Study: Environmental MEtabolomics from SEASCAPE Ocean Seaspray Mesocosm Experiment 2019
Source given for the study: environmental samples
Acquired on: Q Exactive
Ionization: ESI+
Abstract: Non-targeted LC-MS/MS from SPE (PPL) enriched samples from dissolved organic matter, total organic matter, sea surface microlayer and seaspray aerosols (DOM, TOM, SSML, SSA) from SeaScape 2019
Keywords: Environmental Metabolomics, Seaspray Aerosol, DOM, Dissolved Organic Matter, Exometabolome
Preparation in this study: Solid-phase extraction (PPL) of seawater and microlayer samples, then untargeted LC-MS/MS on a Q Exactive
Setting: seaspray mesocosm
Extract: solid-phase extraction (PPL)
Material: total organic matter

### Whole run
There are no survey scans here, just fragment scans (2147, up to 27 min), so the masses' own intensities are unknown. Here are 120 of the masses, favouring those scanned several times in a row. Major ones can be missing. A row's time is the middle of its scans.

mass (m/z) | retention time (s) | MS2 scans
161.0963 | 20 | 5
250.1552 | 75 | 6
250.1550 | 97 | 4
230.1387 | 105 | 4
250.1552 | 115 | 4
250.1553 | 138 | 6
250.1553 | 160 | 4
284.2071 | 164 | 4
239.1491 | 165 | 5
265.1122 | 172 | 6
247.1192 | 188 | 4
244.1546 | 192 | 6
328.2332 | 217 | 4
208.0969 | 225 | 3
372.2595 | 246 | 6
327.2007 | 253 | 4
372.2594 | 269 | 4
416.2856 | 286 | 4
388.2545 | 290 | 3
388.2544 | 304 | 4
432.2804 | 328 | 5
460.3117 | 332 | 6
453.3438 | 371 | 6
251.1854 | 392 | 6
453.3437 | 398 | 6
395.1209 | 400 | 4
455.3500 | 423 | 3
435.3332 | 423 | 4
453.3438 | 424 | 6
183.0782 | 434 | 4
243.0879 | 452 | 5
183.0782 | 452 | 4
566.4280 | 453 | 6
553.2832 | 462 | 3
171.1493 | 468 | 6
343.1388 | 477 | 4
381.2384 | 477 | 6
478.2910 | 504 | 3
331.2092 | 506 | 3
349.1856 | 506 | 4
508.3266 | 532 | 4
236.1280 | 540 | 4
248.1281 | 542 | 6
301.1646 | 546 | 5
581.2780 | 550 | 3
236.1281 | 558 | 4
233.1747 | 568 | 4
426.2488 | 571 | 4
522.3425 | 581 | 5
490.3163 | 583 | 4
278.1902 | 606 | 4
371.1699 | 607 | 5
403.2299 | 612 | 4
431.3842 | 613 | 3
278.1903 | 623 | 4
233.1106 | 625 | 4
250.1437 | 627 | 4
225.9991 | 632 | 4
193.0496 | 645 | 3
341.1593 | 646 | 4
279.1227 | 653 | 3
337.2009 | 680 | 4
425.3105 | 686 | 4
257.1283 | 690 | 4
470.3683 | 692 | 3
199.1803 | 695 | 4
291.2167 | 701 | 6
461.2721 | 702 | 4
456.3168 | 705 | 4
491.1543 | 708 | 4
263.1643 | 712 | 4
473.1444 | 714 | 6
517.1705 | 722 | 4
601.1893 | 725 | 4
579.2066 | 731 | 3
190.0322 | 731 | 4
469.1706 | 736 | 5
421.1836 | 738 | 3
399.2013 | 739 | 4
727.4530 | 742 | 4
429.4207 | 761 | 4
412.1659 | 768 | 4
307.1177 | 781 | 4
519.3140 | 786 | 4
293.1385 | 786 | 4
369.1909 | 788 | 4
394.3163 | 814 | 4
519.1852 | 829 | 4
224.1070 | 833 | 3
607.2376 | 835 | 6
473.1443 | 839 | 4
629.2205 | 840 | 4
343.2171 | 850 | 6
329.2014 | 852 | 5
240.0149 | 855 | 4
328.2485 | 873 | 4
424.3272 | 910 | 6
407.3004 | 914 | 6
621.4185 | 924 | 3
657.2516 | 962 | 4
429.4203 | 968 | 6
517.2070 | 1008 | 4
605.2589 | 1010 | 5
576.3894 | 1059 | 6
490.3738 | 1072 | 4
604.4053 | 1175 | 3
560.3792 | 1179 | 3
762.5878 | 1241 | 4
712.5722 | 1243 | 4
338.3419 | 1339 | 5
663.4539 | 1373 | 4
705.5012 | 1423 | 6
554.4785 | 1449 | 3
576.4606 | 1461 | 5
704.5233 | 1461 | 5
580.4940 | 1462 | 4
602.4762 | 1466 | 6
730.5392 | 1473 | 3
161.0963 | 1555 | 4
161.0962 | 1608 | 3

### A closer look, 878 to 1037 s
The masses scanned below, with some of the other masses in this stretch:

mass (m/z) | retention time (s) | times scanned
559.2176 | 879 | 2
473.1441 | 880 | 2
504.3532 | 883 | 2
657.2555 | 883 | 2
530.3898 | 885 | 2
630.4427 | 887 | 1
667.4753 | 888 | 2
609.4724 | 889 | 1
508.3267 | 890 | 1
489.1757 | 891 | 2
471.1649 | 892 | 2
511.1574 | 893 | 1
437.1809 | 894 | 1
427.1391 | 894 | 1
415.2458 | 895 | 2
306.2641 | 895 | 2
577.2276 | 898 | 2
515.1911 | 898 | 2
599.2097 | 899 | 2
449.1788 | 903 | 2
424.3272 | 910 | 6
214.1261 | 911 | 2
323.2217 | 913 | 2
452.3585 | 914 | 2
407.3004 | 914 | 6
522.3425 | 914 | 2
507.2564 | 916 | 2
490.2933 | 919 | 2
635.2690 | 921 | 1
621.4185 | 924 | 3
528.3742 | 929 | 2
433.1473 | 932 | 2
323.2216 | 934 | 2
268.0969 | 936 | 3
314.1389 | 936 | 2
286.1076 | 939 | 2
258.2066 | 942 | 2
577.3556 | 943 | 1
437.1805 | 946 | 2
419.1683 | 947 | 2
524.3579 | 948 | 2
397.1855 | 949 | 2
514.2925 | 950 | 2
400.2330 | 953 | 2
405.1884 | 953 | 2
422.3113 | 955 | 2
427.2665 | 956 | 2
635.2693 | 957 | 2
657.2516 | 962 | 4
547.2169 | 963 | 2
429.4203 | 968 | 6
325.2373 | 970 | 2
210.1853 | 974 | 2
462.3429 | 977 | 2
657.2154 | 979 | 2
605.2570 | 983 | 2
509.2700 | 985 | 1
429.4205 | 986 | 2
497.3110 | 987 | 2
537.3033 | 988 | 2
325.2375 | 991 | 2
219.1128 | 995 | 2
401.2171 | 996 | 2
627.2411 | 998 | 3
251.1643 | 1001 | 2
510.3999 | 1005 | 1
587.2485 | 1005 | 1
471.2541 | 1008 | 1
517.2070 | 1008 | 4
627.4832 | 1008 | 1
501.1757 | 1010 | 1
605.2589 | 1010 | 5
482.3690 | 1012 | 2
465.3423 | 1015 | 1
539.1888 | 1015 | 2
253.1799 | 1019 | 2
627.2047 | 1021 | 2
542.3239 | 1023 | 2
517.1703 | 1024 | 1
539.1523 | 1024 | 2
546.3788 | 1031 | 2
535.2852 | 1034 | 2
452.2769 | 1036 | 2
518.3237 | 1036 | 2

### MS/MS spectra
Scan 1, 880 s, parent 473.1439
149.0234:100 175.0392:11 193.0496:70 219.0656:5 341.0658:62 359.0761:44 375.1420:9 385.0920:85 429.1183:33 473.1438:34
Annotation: Tentatively O=C1OCCOCCOC(=O)c2cccc(c2)C(=O)OCCOCCOC(=O)c2cccc1c2 or a related isomer (C24H24O10, [M+H]+). Likely class: Carboxylic acids and derivatives.
Assigned peaks: 149.0234: C8H5O3+ | 175.0392: C10H7O3+ | 193.0496: C10H9O4+ | 219.0656: C12H11O4+ | 341.0658: C18H13O7+ | 359.0761: C18H15O8+ | 385.0920: C20H17O8+ (C4H8O2 lost) | 429.1183: C22H21O9+ (C2H4O lost) | 473.1438: precursor

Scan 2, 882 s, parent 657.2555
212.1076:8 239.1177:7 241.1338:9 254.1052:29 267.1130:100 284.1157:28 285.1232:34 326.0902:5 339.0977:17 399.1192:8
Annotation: Tentative composition C35H37N4O9+. Likely class: Tetrapyrroles and derivatives.
Assigned peaks: 212.1076: C14H14NO+ | 239.1177: C15H15N2O+ | 241.1338: C15H17N2O+ | 254.1052: C15H14N2O2+• | 267.1130: C16H15N2O2+ | 284.1157: C16H16N2O3+• | 285.1232: C16H17N2O3+ | 339.0977: C18H15N2O5+ | 399.1192: C20H19N2O7+

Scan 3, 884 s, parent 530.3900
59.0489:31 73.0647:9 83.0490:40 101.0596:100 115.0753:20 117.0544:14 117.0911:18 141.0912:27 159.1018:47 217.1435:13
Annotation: Likely formula C25H52O10 ([M+NH4]+, ion C25H56NO10+).
Assigned peaks: 59.0489: C3H7O+ | 73.0647: C4H9O+ | 83.0490: C5H7O+ | 101.0596: C5H9O2+ | 115.0753: C6H11O2+ | 117.0544: C5H9O3+ | 117.0911: C6H13O2+ | 141.0912: C8H13O2+ | 159.1018: C8H15O3+ | 217.1435: C11H21O4+

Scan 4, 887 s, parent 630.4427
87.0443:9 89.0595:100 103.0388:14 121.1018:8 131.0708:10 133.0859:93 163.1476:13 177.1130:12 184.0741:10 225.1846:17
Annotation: Tentatively CCCCCCCCCC(=O)OCCOCCOCCOCCOCCOCCOCCOCCOCCOCCO or a related isomer (C30H60O12, [M+NH4]+).
Assigned peaks: 87.0443: C4H7O2+ | 89.0595: C4H9O2+ | 103.0388: C4H7O3+ | 121.1018: C9H13+ | 131.0708: C6H11O3+ | 133.0859: C6H13O3+ | 163.1476: C12H19+ | 177.1130: C8H17O4+ | 225.1846: C14H25O2+

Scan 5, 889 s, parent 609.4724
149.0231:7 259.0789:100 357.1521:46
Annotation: Tentative composition C36H65O7+. Another ion of the same compound would help confirm this.

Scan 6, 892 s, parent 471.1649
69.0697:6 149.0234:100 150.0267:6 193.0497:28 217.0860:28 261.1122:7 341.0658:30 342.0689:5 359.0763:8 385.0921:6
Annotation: Tentative composition C25H27O9+. Possibly formed in the source.
Assigned peaks: 69.0697: C5H9+ | 149.0234: C8H5O3+ | 193.0497: C10H9O4+ | 217.0860: C13H13O3+ | 261.1122: C15H17O4+ | 341.0658: C18H13O7+ | 359.0763: C18H15O8+ | 385.0921: C20H17O8+ (C5H10O lost)

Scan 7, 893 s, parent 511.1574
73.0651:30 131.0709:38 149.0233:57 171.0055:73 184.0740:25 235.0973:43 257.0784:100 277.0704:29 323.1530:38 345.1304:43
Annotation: Tentative composition C25H28NaO10+.
Assigned peaks: 73.0651: C4H9O+ | 131.0709: C6H11O3+ | 149.0233: C8H5O3+ | 235.0973: C13H15O4+ | 257.0784: C13H14NaO4+ | 277.0704: C14H13O6+ | 345.1304: C17H22NaO6+

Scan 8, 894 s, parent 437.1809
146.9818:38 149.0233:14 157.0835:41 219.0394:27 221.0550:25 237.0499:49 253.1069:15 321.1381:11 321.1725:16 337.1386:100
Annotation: Tentative composition C22H29O9+. A better scan would help confirm this. Some main peaks are unassigned, so the spectrum may be mixed.

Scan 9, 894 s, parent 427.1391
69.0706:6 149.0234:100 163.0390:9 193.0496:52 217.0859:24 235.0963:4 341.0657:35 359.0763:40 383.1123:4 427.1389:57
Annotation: Likely formula C23H22O8 ([M+H]+, ion C23H23O8+).
Assigned peaks: 69.0706: C5H9+ | 149.0234: C8H5O3+ | 163.0390: C9H7O3+ | 193.0496: C10H9O4+ | 217.0859: C13H13O3+ | 235.0963: C13H15O4+ | 341.0657: C18H13O7+ (C5H10O lost) | 359.0763: C18H15O8+ (C5H8 lost) | 383.1123: C21H19O7+ (C2H4O lost) | 427.1389: precursor

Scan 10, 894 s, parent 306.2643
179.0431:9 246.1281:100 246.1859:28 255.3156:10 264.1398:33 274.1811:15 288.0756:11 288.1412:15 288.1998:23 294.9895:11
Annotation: Tentative composition C16H36NO4+. A better scan would help confirm this.

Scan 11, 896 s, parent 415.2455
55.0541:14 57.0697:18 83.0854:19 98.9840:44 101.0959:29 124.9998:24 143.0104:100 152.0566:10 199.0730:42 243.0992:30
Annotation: Likely formula C18H39O8P ([M+H]+, ion C18H40O8P+). Likely class: Organic phosphoric acids and derivatives.
Assigned peaks: 55.0541: C4H7+ | 57.0697: C4H9+ | 83.0854: C6H11+ | 98.9840: H4O4P+ | 101.0959: C6H13O+ | 124.9998: C2H6O4P+ | 143.0104: C2H8O5P+ | 199.0730: C6H16O5P+ | 243.0992: C8H20O6P+

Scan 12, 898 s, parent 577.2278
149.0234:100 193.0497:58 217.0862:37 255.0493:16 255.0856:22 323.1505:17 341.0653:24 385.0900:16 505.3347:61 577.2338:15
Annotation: Tentative composition C29H37O12+.
Assigned peaks: 149.0234: C8H5O3+ | 193.0497: C10H9O4+ | 217.0862: C13H13O3+ | 255.0493: C11H11O7+ | 255.0856: C12H15O6+ | 341.0653: C18H13O7+ | 577.2338: precursor

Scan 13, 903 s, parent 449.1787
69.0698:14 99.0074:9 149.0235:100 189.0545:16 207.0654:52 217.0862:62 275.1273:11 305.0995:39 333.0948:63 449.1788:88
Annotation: Likely formula C21H30O9 ([M+Na]+, ion C21H30NaO9+). Another ion of the same compound would help confirm this.
Assigned peaks: 69.0698: C5H9+ | 99.0074: C4H3O3+ | 149.0235: C8H5O3+ | 189.0545: C11H9O3+ | 207.0654: C11H11O4+ | 217.0862: C13H13O3+ | 275.1273: C16H19O4+ | 305.0995: C14H18NaO6+ | 333.0948: C15H18NaO7+ | 449.1788: precursor

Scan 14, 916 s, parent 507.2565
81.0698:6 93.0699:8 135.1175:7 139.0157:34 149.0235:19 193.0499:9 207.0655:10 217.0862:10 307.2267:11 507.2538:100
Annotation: Tentative composition C25H40NaO9+. Another ion of the same compound would help confirm this.
Assigned peaks: 81.0698: C6H9+ | 93.0699: C7H9+ | 135.1175: C10H15+ | 149.0235: C8H5O3+ | 193.0499: C10H9O4+ | 207.0655: C11H11O4+ | 217.0862: C13H13O3+ | 307.2267: C19H31O3+ | 507.2538: precursor

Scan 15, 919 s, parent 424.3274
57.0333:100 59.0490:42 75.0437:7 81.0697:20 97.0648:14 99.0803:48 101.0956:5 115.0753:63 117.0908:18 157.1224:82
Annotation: Tentatively C=CCOCC(C)OCC(C)OCC(C)OCC(C)OCC(C)OCC(C)O (C21H42O7, [M+NH4]+). Likely class: Organooxygen compounds.
Candidates for C21H42O7 [M+NH4]+, with the chance of each: 62% C=CCOCC(C)OCC(C)OCC(C)OCC(C)OCC(C)OCC(C)O | 3% C=CCOC(C)COC(C)COC(C)COC(C)COC(C)COC(C)CO (in silico) | 35% something else
Assigned peaks: 57.0333: C3H5O+ | 59.0490: C3H7O+ | 75.0437: C3H7O2+ | 81.0697: C6H9+ | 97.0648: C6H9O+ | 99.0803: C6H11O+ | 101.0956: C6H13O+ | 115.0753: C6H11O2+ | 117.0908: C6H13O2+ | 157.1224: C9H17O2+

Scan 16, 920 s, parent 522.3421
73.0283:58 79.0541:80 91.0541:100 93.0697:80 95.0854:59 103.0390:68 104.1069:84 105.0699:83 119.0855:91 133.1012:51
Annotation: Tentative composition C29H48NO7+.
Assigned peaks: 73.0283: C3H5O2+ | 79.0541: C6H7+ | 91.0541: C7H7+ | 93.0697: C7H9+ | 95.0854: C7H11+ | 103.0390: C4H7O3+ | 104.1069: C5H14NO+ | 105.0699: C8H9+ | 119.0855: C9H11+ | 133.1012: C10H13+

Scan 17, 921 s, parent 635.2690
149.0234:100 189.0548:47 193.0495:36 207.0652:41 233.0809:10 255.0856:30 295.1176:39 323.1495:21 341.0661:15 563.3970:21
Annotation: Likely formula C32H42O13 ([M+H]+, ion C32H43O13+). Another ion of the same compound would help confirm this.
Assigned peaks: 149.0234: C8H5O3+ | 189.0548: C11H9O3+ | 193.0495: C10H9O4+ | 207.0652: C11H11O4+ | 233.0809: C13H13O4+ | 255.0856: C12H15O6+ | 295.1176: C15H19O6+ | 323.1495: C17H23O6+ | 341.0661: C18H13O7+

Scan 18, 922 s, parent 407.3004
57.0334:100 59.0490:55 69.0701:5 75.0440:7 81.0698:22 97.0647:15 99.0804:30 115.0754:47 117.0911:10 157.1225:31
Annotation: Elutes with scan 15, and the two masses fit one molecule, C21H42O7, as [M+NH4]+ there and [M+H]+ here. Tentatively C=CCOCC(C)OCC(C)OCC(C)OCC(C)OCC(C)OCC(C)O (C21H42O7, [M+H]+). Likely class: Organooxygen compounds.
Candidates for C21H42O7 [M+H]+, with the chance of each: 55% C=CCOCC(C)OCC(C)OCC(C)OCC(C)OCC(C)OCC(C)O | 45% something else
Assigned peaks: 57.0334: C3H5O+ | 59.0490: C3H7O+ | 69.0701: C5H9+ | 75.0440: C3H7O2+ | 81.0698: C6H9+ | 97.0647: C6H9O+ | 99.0804: C6H11O+ | 115.0754: C6H11O2+ | 117.0911: C6H13O2+ | 157.1225: C9H17O2+

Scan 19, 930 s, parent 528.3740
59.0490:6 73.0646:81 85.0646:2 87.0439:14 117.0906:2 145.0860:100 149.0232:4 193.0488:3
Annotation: Likely formula C25H50O10 ([M+NH4]+, ion C25H54NO10+).
Assigned peaks: 59.0490: C3H7O+ | 73.0646: C4H9O+ | 87.0439: C4H7O2+ | 145.0860: C7H13O3+

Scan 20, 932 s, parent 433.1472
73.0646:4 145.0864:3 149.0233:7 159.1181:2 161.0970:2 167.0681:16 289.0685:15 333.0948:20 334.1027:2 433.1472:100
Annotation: Tentative composition C20H26NaO9+.
Assigned peaks: 73.0646: C4H9O+ | 145.0864: C7H13O3+ | 149.0233: C8H5O3+ | 161.0970: C11H13O+ | 167.0681: C7H12NaO3+ | 289.0685: C13H14NaO6+ | 333.0948: C15H18NaO7+ | 433.1472: precursor

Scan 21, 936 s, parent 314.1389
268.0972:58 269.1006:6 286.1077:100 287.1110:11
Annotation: Likely Coumarin 314, CCOC(=O)c1cc2cc3c4c(c2oc1=O)CCCN4CCC3 (C18H19NO4, [M+H]+). Likely class: Coumarins and derivatives.
Candidates for C18H19NO4 [M+H]+, with the chance of each: 86% Coumarin 314, CCOC(=O)c1cc2cc3c4c(c2oc1=O)CCCN4CCC3 | 14% something else
Assigned peaks: 268.0972: C16H14NO3+ (C2H6O lost) | 286.1077: C16H16NO4+ (C2H4 lost)

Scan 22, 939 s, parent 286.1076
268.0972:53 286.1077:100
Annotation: Likely formula C16H15NO4 ([M+H]+, ion C16H16NO4+).
Candidates for C16H15NO4 [M+H]+, with the chance of each: 29% Coumarin 343, O=C(O)c1cc2cc3c4c(c2oc1=O)CCCN4CCC3 | 71% something else
Assigned peaks: 268.0972: C16H14NO3+ (H2O lost) | 286.1077: precursor

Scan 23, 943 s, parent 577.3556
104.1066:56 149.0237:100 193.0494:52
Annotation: Tentative composition C33H53O6S+.
Assigned peaks: 149.0237: C8H5O3+ | 193.0494: C10H9O4+

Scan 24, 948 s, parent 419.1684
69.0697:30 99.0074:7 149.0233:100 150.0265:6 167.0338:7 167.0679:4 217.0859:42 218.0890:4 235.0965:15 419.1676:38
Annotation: Likely formula C20H28O8 ([M+Na]+, ion C20H28NaO8+). Another ion of the same compound would help confirm this.
Assigned peaks: 69.0697: C5H9+ | 99.0074: C4H3O3+ | 149.0233: C8H5O3+ | 167.0338: C8H7O4+ | 167.0679: C7H12NaO3+ | 217.0859: C13H13O3+ | 235.0965: C13H15O4+ | 419.1676: precursor

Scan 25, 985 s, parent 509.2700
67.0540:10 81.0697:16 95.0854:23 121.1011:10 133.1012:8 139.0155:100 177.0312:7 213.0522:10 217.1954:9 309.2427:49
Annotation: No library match. No confident formula. Small ions: 133.1012 C10H13+, 121.1011 C9H13+, 95.0854 C7H11+, 81.0697 C6H9+, 67.0540 C5H7+.

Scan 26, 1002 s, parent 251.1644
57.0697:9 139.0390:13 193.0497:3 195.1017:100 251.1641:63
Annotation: Tentatively 3,5-Di-Tert-Butyl-4-Hydroxybenzoic Acid, CC(C)(C)c1cc(C(=O)O)cc(C(C)(C)C)c1O (C15H22O3, [M+H]+). Likely class: Benzene and substituted derivatives.
Candidates for C15H22O3 [M+H]+, with the chance of each: 57% 3,5-Di-Tert-Butyl-4-Hydroxybenzoic Acid, CC(C)(C)c1cc(C(=O)O)cc(C(C)(C)C)c1O | 43% something else
Assigned peaks: 57.0697: C4H9+ | 139.0390: C7H7O3+ | 195.1017: C11H15O3+ (C4H8 lost) | 251.1641: precursor

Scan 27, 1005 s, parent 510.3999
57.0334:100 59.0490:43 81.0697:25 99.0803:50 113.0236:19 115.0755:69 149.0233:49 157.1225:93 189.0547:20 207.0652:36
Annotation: Tentative composition C26H56NO8+. Likely class: Organooxygen compounds. A better scan would help confirm this.
Assigned peaks: 57.0334: C3H5O+ | 59.0490: C3H7O+ | 81.0697: C6H9+ | 99.0803: C6H11O+ | 113.0236: C5H5O3+ | 115.0755: C6H11O2+ | 149.0233: C8H5O3+ | 157.1225: C9H17O2+

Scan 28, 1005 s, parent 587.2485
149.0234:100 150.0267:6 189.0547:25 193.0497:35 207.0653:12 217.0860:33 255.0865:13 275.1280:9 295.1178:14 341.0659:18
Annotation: Tentative composition C31H39O11+.
Assigned peaks: 149.0234: C8H5O3+ | 189.0547: C11H9O3+ | 193.0497: C10H9O4+ | 207.0653: C11H11O4+ | 217.0860: C13H13O3+ | 255.0865: C12H15O6+ | 275.1280: C16H19O4+ | 295.1178: C15H19O6+ | 341.0659: C18H13O7+

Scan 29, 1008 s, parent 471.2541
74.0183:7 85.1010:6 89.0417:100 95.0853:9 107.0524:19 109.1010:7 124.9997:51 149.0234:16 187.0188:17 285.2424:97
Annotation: Tentative composition C21H44O7PS+.
Assigned peaks: 85.1010: C6H13+ | 89.0417: C4H9S+ | 95.0853: C7H11+ | 107.0524: C4H11OS+ | 109.1010: C8H13+ | 124.9997: C2H6O4P+ | 149.0234: C8H5O3+ | 285.2424: C17H33O3+

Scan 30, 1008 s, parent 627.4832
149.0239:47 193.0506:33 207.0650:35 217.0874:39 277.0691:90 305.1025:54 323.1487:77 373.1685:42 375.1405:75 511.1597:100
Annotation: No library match. No confident formula.

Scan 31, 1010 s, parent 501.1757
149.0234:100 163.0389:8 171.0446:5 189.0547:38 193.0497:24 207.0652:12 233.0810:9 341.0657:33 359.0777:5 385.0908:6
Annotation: Likely formula C26H28O10 ([M+H]+, ion C26H29O10+).
Assigned peaks: 149.0234: C8H5O3+ | 163.0389: C9H7O3+ | 171.0446: C11H7O2+ | 189.0547: C11H9O3+ | 193.0497: C10H9O4+ | 207.0652: C11H11O4+ | 233.0810: C13H13O4+ | 341.0657: C18H13O7+ | 385.0908: C20H17O8+

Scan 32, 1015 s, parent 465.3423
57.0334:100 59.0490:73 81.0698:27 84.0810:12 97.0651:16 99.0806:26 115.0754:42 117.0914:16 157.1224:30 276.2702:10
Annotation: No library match. No confident formula. Small ions: 157.1224 C9H17O2+, 117.0914 C6H13O2+, 115.0754 C6H11O2+, 99.0806 C6H11O+, 97.0651 C6H9O+, 84.0810 C5H10N+, 81.0698 C6H9+, 59.0490 C3H7O+, 57.0334 C3H5O+.

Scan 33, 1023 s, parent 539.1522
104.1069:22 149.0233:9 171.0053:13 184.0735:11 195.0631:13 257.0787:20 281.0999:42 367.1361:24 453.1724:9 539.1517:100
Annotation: Likely formula C26H28O11 ([M+Na]+, ion C26H28NaO11+). A better scan would help confirm this.
Assigned peaks: 149.0233: C8H5O3+ | 195.0631: C8H12NaO4+ | 257.0787: C13H14NaO4+ | 281.0999: C12H18NaO6+ | 539.1517: precursor

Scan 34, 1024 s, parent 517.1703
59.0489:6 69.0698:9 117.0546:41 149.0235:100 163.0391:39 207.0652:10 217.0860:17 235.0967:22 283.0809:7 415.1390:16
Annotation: Elutes with scan 33, and the two masses fit one molecule, C26H28O11, as [M+Na]+ there and [M+H]+ here. The ion is then C26H29O11+.
Assigned peaks: 59.0489: C3H7O+ | 69.0698: C5H9+ | 117.0546: C5H9O3+ | 149.0235: C8H5O3+ | 163.0391: C9H7O3+ | 207.0652: C11H11O4+ | 217.0860: C13H13O3+ | 235.0967: C13H15O4+ | 283.0809: C13H15O7+ | 415.1390: C22H23O8+

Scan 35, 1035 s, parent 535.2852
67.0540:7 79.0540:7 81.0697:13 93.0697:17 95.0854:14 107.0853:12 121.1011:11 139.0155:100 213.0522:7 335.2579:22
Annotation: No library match. Candidate ion formulas, none certain: C26H48O7PS+, score 0.10. Small ions: 121.1011 C9H13+, 107.0853 C8H11+, 95.0854 C7H11+, 93.0697 C7H9+, 81.0697 C6H9+, 79.0540 C6H7+, 67.0540 C5H7+.

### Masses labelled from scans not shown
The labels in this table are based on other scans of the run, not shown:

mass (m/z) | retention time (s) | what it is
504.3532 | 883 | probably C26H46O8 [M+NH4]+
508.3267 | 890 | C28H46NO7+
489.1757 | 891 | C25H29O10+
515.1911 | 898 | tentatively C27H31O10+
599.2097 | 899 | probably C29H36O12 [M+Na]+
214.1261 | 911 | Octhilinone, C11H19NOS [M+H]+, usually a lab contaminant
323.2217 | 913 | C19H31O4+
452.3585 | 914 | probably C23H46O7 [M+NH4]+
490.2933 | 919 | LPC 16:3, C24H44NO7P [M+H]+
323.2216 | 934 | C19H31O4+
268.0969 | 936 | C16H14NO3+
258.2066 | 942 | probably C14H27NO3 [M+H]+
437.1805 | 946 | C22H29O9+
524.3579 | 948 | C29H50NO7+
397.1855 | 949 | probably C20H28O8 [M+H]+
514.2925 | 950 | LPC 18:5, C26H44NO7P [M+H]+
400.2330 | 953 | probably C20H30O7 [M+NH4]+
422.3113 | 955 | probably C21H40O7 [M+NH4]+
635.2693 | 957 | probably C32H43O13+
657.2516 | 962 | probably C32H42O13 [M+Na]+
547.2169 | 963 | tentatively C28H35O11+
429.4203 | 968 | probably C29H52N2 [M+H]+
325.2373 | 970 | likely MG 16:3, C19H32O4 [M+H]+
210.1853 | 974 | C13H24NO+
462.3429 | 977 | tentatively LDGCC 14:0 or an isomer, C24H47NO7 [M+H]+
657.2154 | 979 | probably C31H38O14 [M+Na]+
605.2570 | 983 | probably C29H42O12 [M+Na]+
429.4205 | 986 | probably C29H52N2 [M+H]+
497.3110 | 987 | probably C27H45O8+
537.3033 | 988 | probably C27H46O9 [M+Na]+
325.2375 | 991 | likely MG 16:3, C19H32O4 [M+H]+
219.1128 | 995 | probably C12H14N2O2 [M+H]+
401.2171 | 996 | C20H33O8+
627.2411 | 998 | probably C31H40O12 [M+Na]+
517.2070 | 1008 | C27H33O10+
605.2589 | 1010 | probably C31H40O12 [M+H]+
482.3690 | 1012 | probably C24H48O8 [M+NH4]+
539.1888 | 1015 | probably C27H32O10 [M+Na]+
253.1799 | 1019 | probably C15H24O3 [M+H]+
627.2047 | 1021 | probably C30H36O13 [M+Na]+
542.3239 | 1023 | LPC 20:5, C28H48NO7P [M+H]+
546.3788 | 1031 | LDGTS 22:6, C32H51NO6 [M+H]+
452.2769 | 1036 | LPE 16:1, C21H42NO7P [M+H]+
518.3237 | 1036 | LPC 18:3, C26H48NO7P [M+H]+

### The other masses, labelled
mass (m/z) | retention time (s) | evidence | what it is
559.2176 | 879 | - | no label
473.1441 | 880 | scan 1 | tentatively O=C1OCCOCCOC(=O)c2cccc(c2)C(=O)OCCOCCOC(=O)c2cccc1c2 or an isomer, C24H24O10 [M+H]+, usually a lab contaminant
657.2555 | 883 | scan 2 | tentatively C35H37N4O9+
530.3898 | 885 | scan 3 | probably C25H52O10 [M+NH4]+
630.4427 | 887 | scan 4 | tentatively CCCCCCCCCC(=O)OCCOCCOCCOCCOCCOCCOCCOCCOCCOCCO or an isomer, C30H60O12 [M+NH4]+, usually a lab contaminant
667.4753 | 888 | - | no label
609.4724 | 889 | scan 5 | tentatively C36H65O7+
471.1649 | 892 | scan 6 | tentatively C25H27O9+
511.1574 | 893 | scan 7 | tentatively C25H28NaO10+
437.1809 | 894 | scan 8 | tentatively C22H29O9+ (the spectrum may be mixed)
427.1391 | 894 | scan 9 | probably C23H22O8 [M+H]+
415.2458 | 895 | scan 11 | probably C18H39O8P [M+H]+
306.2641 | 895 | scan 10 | tentatively C16H36NO4+
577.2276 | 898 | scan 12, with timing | probably [M+H]+ of the molecule that gives 599.2097 (C29H36O12)
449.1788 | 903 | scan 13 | probably C21H30O9 [M+Na]+
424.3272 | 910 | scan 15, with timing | probably [M+NH4]+ of the molecule that gives 407.3004 (tentatively C=CCOCC(C)OCC(C)OCC(C)OCC(C)OCC(C)OCC(C)O), usually a lab contaminant
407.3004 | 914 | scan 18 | tentatively C=CCOCC(C)OCC(C)OCC(C)OCC(C)OCC(C)OCC(C)O, C21H42O7 [M+H]+, usually a lab contaminant
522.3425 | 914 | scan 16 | tentatively C29H48NO7+
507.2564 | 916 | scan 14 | tentatively C25H40NaO9+
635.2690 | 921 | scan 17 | probably C32H42O13 [M+H]+
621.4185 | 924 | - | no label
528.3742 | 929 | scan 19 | probably C25H50O10 [M+NH4]+
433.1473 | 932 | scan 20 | tentatively C20H26NaO9+
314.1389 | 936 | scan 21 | likely Coumarin 314, C18H19NO4 [M+H]+, usually a lab contaminant
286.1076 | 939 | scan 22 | probably C16H15NO4 [M+H]+
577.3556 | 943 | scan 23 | tentatively C33H53O6S+
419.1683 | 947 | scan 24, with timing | probably [M+Na]+ of the molecule that gives 397.1855 (C20H28O8)
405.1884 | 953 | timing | probably [M+Na]+ of the molecule that gives 400.2330 (C20H30O7)
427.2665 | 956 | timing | probably [M+Na]+ of the molecule that gives 422.3113 (C21H40O7)
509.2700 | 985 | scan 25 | no label
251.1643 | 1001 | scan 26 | tentatively 3,5-Di-Tert-Butyl-4-Hydroxybenzoic Acid, C15H22O3 [M+H]+, usually a lab contaminant
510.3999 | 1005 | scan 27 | tentatively C26H56NO8+
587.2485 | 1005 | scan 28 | tentatively C31H39O11+
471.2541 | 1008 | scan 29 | tentatively C21H44O7PS+
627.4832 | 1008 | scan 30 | no label
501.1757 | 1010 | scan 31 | probably C26H28O10 [M+H]+
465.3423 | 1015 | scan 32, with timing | probably [M+H]+ of the molecule that gives 482.3690 (C24H48O8)
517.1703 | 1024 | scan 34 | probably C26H28O11 [M+H]+
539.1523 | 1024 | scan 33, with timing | probably [M+Na]+ of the molecule that gives 517.1703 (C26H28O11)
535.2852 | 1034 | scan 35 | no label

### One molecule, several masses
- At 899 s, 2 masses probably come from one molecule, C29H36O12: 599.2097 [M+Na]+ and 577.2276 [M+H]+.
- At 914 s, 2 masses probably come from one molecule, tentatively C=CCOCC(C)OCC(C)OCC(C)OCC(C)OCC(C)OCC(C)O (C21H42O7), usually a lab contaminant: 407.3004 [M+H]+ and 424.3272 [M+NH4]+.
- At 949 s, 2 masses probably come from one molecule, C20H28O8: 397.1855 [M+H]+ and 419.1683 [M+Na]+.
- At 953 s, 2 masses probably come from one molecule, C20H30O7: 400.2330 [M+NH4]+ and 405.1884 [M+Na]+.
- At 955 s, 2 masses probably come from one molecule, C21H40O7: 422.3113 [M+NH4]+ and 427.2665 [M+Na]+.
- At 1012 s, 2 masses probably come from one molecule, C24H48O8: 482.3690 [M+NH4]+ and 465.3423 [M+H]+.
- At 1024 s, 2 masses probably come from one molecule, C26H28O11: 517.1703 [M+H]+ and 539.1523 [M+Na]+.